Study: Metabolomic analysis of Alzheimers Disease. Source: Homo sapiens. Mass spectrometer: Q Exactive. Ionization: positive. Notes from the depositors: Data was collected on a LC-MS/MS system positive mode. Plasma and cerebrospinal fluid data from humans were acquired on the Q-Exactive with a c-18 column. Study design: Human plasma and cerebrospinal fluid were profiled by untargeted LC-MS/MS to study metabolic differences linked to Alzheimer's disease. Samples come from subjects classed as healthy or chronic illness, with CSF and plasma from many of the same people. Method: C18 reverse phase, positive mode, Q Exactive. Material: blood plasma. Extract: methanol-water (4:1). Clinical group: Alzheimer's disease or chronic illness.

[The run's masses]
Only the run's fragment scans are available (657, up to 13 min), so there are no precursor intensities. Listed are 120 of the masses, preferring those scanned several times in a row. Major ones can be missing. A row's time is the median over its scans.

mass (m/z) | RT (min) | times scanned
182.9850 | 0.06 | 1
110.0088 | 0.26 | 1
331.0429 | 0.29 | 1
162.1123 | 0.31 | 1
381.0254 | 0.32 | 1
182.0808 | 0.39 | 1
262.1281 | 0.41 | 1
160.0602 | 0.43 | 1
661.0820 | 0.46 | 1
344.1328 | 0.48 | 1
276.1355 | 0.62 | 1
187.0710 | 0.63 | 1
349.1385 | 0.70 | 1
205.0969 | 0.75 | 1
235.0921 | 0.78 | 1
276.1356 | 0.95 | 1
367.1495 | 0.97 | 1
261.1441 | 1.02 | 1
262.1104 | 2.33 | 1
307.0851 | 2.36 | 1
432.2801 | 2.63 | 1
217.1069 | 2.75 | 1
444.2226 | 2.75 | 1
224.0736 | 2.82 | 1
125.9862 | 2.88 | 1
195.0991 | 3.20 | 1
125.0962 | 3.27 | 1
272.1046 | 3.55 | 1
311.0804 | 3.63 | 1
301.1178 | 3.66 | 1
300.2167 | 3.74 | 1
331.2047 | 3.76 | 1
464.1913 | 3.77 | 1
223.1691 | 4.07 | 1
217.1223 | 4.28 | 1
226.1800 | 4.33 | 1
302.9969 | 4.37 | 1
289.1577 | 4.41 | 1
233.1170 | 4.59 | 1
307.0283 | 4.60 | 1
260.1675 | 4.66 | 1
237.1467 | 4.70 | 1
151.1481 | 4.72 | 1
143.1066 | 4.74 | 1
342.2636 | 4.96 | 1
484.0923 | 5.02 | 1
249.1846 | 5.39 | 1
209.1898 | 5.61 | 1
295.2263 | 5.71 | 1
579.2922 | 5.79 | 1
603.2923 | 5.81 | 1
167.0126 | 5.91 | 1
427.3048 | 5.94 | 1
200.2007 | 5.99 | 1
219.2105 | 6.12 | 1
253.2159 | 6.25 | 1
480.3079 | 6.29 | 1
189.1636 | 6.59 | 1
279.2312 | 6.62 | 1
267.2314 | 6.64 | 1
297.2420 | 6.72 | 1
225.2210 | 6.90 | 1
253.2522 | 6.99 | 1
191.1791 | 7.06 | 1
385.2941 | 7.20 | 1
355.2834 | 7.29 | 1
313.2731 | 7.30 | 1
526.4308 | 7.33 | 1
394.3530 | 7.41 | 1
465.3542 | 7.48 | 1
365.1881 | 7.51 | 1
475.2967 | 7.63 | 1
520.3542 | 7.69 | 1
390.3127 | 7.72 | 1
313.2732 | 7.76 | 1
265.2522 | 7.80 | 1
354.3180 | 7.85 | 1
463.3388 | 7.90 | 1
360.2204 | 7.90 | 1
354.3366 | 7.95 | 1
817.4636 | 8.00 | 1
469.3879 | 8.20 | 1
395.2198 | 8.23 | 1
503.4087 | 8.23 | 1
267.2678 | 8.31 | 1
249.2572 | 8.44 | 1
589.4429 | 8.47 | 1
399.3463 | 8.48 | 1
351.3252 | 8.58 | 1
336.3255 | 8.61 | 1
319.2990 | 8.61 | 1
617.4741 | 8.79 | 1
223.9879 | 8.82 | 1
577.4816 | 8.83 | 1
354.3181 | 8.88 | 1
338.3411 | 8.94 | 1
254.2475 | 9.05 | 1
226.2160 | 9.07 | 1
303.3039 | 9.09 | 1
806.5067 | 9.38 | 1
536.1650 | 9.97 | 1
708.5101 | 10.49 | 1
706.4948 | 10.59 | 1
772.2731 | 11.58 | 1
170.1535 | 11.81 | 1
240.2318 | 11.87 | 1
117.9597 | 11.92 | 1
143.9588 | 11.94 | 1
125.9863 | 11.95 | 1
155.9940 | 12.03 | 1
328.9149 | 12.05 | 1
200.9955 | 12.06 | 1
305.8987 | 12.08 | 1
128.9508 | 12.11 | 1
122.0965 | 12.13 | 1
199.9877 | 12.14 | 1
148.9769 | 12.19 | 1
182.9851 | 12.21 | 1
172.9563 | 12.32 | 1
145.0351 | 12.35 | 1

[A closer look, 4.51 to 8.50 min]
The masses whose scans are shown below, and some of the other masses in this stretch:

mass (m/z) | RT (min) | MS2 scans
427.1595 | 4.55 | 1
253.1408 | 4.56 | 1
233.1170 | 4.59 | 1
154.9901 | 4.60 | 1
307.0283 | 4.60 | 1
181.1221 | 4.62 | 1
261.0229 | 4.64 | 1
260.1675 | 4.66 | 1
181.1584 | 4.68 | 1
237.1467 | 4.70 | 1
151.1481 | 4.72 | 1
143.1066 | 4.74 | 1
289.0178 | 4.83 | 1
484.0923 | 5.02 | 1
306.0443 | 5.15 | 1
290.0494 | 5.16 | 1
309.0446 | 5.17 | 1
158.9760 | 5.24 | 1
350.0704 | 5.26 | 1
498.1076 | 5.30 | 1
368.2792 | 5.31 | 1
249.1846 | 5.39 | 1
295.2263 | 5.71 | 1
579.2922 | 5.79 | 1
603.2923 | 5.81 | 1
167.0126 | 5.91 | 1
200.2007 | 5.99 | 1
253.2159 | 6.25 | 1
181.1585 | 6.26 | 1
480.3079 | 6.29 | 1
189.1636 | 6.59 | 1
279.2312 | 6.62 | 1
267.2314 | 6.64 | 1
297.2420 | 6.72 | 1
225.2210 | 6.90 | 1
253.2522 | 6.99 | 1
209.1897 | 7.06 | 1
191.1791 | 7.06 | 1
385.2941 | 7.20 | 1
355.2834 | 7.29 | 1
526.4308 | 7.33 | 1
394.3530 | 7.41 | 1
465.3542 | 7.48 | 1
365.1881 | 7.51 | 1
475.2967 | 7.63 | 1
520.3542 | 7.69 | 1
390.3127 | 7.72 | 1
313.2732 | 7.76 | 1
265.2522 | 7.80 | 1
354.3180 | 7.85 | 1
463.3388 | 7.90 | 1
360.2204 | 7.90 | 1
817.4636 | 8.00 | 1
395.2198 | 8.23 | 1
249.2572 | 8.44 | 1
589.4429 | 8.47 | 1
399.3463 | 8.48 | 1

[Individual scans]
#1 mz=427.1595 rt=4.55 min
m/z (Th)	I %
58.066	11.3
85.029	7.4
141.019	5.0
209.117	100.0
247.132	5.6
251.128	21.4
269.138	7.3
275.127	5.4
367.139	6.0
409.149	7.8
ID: The ion is C20H27O10+. (p = 0.98).
Annotated peaks:
85.029 = C4H5O2+
141.019 = C6H5O4+
209.117 = C12H17O3+
251.128 = C14H19O4+
367.139 = C18H23O8+ (C2H4O2 lost)

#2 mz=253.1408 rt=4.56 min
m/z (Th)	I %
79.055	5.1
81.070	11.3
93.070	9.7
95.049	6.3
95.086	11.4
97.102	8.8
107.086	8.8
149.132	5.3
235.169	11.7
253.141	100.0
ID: Tentative composition C12H22NaO4+. (p = 0.87).
Annotated peaks:
79.055 = C6H7+
81.070 = C6H9+
93.070 = C7H9+
95.049 = C6H7O+
95.086 = C7H11+
97.102 = C7H13+
107.086 = C8H11+
149.132 = C11H17+
253.141 = C12H22NaO4+ precursor
Structure candidates for C12H22O4 [M+Na]+, most likely first:
Dodecanedioic acid, O=C(O)CCCCCCCCCCC(=O)O 0.21
something else 0.79

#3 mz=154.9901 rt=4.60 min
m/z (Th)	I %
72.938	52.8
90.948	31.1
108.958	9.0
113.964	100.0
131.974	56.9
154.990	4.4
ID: Likely inorganic or metal-containing ion. (p = 0.80)

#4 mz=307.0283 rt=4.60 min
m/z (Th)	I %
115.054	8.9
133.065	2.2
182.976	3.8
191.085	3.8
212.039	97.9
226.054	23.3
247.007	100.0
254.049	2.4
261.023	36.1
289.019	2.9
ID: Likely formula C16H12Cl2O2 ([M+H]+, ion C16H13Cl2O2+). (p = 0.95).
Annotated peaks:
115.054 = C9H7+
212.039 = C14H9Cl+•
226.054 = C15H11Cl+•
247.007 = C14H9Cl2+ (C2H4O2 lost)
261.023 = C15H11Cl2+ (CH2O2 lost)

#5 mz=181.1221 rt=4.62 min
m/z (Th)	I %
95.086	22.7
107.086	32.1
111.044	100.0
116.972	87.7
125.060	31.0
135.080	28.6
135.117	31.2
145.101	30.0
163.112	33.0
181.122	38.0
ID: Likely formula C11H16O2 ([M+H]+, ion C11H17O2+). (p = 0.83).
Annotated peaks:
95.086 = C7H11+ (C4H6O2 lost)
107.086 = C8H11+ (C3H6O2 lost)
111.044 = C6H7O2+ (C5H10 lost)
125.060 = C7H9O2+ (C4H8 lost)
135.080 = C9H11O+ (C2H6O lost)
135.117 = C10H15+ (CH2O2 lost)
145.101 = C11H13+ (2 H2O lost)
163.112 = C11H15O+ (H2O lost)
181.122 = C11H17O2+ precursor

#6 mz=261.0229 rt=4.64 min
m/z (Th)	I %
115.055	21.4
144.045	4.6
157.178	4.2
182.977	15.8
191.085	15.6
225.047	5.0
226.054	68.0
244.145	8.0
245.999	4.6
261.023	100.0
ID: The ion is C15H11Cl2+. (p = 0.99).
Annotated peaks:
115.055 = C9H7+
182.977 = C9H5Cl2+ (C6H6 lost)
191.085 = C15H11+ (Cl2 lost)
225.047 = C15H10Cl+ (HCl lost)
226.054 = C15H11Cl+•
261.023 = C15H11Cl2+ precursor

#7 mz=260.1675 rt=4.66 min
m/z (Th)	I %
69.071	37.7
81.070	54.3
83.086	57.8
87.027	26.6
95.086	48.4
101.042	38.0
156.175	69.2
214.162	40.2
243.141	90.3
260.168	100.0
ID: [M+H]+ of C13H25NO2S; best candidate, uncertain: 2-nonyl-1,3-thiazolidine-4-carboxylic acid, CCCCCCCCCC1NC(C(=O)O)CS1. (p = 0.58). Class: Carboxylic acids and derivatives.
Annotated peaks:
69.071 = C5H9+
81.070 = C6H9+
83.086 = C6H11+
87.027 = C4H7S+
95.086 = C7H11+
101.042 = C5H9S+
156.175 = C10H22N+
214.162 = C12H24NS+ (CH2O2 lost)
243.141 = C13H23O2S+ (NH3 lost)
260.168 = C13H26NO2S+ precursor
Structure candidates for C13H25NO2S [M+H]+, most likely first:
2-nonyl-1,3-thiazolidine-4-carboxylic acid, CCCCCCCCCC1NC(C(=O)O)CS1 0.58
something else 0.42

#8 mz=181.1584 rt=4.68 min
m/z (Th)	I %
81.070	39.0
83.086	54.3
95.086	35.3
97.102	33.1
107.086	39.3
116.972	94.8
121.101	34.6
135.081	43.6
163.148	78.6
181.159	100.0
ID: The ion is C12H21O+. (p = 1.00).
Annotated peaks:
81.070 = C6H9+
83.086 = C6H11+ (C6H10O lost)
95.086 = C7H11+ (C5H10O lost)
97.102 = C7H13+ (C5H8O lost)
107.086 = C8H11+ (C4H10O lost)
121.101 = C9H13+ (C3H8O lost)
163.148 = C12H19+ (H2O lost)
181.159 = C12H21O+ precursor

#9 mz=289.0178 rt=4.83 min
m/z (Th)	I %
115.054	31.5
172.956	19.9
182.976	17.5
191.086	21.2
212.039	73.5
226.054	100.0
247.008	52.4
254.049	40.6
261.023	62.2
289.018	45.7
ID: The ion is C16H11Cl2O+. (p = 0.92).
Annotated peaks:
115.054 = C9H7+
172.956 = C7H3Cl2O+
182.976 = C9H5Cl2+
191.086 = C15H11+ (CCl2O lost)
212.039 = C14H9Cl+•
226.054 = C15H11Cl+•
247.008 = C14H9Cl2+ (C2H2O lost)
254.049 = C16H11ClO+•
261.023 = C15H11Cl2+ (CO lost)
289.018 = C16H11Cl2O+ precursor

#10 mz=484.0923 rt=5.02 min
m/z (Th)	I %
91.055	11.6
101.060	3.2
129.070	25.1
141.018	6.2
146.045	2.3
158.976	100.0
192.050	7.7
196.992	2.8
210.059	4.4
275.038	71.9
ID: Low-mass fragments fit 141.018 C6H5O4+, 129.070 C10H9+, 91.055 C7H7+.

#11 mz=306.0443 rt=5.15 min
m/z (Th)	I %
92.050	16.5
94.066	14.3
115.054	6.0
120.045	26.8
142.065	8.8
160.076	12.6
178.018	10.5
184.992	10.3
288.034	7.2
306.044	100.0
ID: The ion is C16H14Cl2NO+. (p = 0.99).
Annotated peaks:
92.050 = C6H6N+
94.066 = C6H8N+
115.054 = C9H7+
120.045 = C7H6NO+
142.065 = C10H8N+
160.076 = C10H10NO+
184.992 = C9H7Cl2+
288.034 = C16H12Cl2N+ (H2O lost)
306.044 = C16H14Cl2NO+ precursor

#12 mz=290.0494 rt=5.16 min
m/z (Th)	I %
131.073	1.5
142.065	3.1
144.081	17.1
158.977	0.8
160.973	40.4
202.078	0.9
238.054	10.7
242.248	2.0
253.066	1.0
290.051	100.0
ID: Low-mass fragments fit 144.081 C10H10N+, 142.065 C10H8N+.

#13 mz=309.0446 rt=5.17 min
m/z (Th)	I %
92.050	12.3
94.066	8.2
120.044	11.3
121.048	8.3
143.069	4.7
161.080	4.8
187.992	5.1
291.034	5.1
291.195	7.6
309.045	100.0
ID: Mass differences fit H2O to 291.034. Low-mass fragments fit 94.066 C6H8N+, 92.050 C6H6N+.

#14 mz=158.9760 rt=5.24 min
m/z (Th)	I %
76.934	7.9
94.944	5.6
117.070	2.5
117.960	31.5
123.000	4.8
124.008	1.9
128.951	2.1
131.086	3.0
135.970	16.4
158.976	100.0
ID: Likely inorganic or metal-containing ion. (p = 0.65)

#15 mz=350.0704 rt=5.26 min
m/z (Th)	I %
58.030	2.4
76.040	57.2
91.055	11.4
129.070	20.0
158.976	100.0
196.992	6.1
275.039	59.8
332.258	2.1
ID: Tentatively COC(=O)NC1CCC(c2ccc(Cl)c(Cl)c2)c2ccccc21 or a related isomer (C18H17Cl2NO2, [M+H]+). (p = 0.50).
Annotated peaks:
76.040 = C2H6NO2+
91.055 = C7H7+
129.070 = C10H9+
158.976 = C7H5Cl2+
196.992 = C10H7Cl2+
275.039 = C16H13Cl2+ (C2H5NO2 lost)
Structure candidates for C18H17Cl2NO2 [M+H]+, most likely first:
COC(=O)NC1CCC(c2ccc(Cl)c(Cl)c2)c2ccccc21 0.15
CN(C(=O)O)C1CCC(c2ccc(Cl)c(Cl)c2)c2ccccc21 (in silico) 0.07
something else 0.78

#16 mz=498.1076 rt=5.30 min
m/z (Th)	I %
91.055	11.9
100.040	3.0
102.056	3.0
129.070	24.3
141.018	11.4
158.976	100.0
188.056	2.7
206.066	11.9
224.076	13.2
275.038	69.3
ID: Tentative composition C23H26Cl2NO7+. (p = 0.59).
Annotated peaks:
91.055 = C7H7+
129.070 = C10H9+
141.018 = C6H5O4+
158.976 = C7H5Cl2+
206.066 = C7H12NO6+
224.076 = C7H14NO7+
275.038 = C16H13Cl2+
Structure candidates for C23H25Cl2NO7 [M+H]+, most likely first:
CN(OC1OC(C(=O)O)C(O)C(O)C1O)C1CCC(c2ccc(Cl)c(Cl)c2)c2ccccc21 0.09
CON(C1CCC(c2ccc(Cl)c(Cl)c2)c2ccccc21)C1OC(C(=O)O)C(O)C(O)C1O (in silico) 0.07
something else 0.84

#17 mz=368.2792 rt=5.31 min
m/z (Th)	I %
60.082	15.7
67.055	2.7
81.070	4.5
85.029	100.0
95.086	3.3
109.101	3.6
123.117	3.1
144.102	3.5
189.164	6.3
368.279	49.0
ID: Level 3: CAR 14:2 | C21H37NO4 | [M+H]+. Double-bond position and branching are not determined.
Annotated peaks:
60.082 = C3H10N+
81.070 = C6H9+
85.029 = C4H5O2+
189.164 = C14H21+
368.279 = C21H38NO4+ precursor

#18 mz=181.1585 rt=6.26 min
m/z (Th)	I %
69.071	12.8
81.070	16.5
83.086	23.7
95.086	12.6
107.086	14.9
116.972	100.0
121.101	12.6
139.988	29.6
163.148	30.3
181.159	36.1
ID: The ion is C12H21O+. (p = 1.00).
Annotated peaks:
69.071 = C5H9+
81.070 = C6H9+
83.086 = C6H11+ (C6H10O lost)
95.086 = C7H11+ (C5H10O lost)
107.086 = C8H11+ (C4H10O lost)
121.101 = C9H13+ (C3H8O lost)
163.148 = C12H19+ (H2O lost)
181.159 = C12H21O+ precursor

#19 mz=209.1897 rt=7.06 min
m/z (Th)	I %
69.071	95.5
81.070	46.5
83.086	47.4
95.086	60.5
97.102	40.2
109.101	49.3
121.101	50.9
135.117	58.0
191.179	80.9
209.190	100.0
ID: Likely formula C14H26O2 ([M+H-H2O]+, ion C14H25O+). (p = 0.89).
Annotated peaks:
69.071 = C5H9+
81.070 = C6H9+
83.086 = C6H11+
95.086 = C7H11+
97.102 = C7H13+
109.101 = C8H13+
121.101 = C9H13+ (C5H12O lost)
135.117 = C10H15+ (C4H10O lost)
191.179 = C14H23+ (H2O lost)
209.190 = C14H25O+ precursor

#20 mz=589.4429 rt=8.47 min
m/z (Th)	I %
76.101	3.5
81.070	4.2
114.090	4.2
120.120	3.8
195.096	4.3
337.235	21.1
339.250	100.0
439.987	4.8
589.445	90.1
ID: The ion is C34H62NaO6+. This scan alone may not settle the call.

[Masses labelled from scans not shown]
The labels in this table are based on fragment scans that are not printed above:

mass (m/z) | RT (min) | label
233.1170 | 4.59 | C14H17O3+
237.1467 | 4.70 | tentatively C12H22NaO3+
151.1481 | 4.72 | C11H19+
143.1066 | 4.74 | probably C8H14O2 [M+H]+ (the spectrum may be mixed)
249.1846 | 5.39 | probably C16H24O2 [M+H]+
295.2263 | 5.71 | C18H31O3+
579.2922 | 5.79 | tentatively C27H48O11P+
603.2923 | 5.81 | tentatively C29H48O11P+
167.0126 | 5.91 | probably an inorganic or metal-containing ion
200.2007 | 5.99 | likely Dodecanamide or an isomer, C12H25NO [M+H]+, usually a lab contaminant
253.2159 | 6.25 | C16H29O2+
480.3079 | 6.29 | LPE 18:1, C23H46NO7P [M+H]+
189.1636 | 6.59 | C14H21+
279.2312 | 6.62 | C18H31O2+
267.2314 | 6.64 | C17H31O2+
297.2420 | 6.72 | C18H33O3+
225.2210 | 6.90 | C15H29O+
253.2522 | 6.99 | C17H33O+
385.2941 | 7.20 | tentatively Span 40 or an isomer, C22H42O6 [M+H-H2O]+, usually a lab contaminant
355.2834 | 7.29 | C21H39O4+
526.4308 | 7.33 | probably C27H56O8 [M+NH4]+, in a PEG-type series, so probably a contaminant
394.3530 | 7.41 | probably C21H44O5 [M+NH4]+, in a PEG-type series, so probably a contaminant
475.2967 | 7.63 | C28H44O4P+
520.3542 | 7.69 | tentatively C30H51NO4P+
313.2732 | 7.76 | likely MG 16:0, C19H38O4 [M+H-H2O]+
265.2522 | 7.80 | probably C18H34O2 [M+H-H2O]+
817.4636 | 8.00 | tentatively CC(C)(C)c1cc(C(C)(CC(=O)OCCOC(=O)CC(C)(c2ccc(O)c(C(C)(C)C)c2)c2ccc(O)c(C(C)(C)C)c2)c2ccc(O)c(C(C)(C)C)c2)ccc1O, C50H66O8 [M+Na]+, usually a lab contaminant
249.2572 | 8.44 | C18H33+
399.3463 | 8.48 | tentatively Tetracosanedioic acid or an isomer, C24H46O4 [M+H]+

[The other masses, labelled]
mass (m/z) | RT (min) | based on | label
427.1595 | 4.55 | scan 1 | C20H27O10+
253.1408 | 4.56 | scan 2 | tentatively C12H22NaO4+
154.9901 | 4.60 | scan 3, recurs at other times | probably an inorganic or metal-containing ion (perhaps background, or a peak's tail)
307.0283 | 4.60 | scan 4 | probably C16H12Cl2O2 [M+H]+
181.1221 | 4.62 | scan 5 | probably C11H16O2 [M+H]+
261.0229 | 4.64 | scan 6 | C15H11Cl2+
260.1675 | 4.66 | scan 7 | tentatively 2-nonyl-1,3-thiazolidine-4-carboxylic acid, C13H25NO2S [M+H]+
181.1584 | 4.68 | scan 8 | C12H21O+
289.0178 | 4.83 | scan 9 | C16H11Cl2O+
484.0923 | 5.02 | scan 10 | not assigned
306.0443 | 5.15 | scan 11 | C16H14Cl2NO+
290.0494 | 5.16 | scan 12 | not assigned
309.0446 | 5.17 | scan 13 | not assigned
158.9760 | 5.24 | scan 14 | probably an inorganic or metal-containing ion
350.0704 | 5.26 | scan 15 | tentatively COC(=O)NC1CCC(c2ccc(Cl)c(Cl)c2)c2ccccc21 or an isomer, C18H17Cl2NO2 [M+H]+
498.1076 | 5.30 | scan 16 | tentatively C23H26Cl2NO7+
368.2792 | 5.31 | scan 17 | CAR 14:2, C21H37NO4 [M+H]+
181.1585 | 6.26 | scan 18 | C12H21O+
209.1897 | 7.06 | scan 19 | probably C14H26O2 [M+H-H2O]+
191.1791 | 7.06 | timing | probably [M+H-2H2O]+ of the molecule that gives 209.1897 (C14H26O2)
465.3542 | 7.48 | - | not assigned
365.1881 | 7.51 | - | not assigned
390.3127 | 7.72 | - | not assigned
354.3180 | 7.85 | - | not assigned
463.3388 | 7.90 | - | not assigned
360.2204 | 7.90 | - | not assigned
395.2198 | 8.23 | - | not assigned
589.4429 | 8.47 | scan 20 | probably C34H62NaO6+

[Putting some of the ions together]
- At 7.06 min, 2 masses probably come from one molecule, C14H26O2: 209.1897 [M+H-H2O]+ and 191.1791 [M+H-2H2O]+.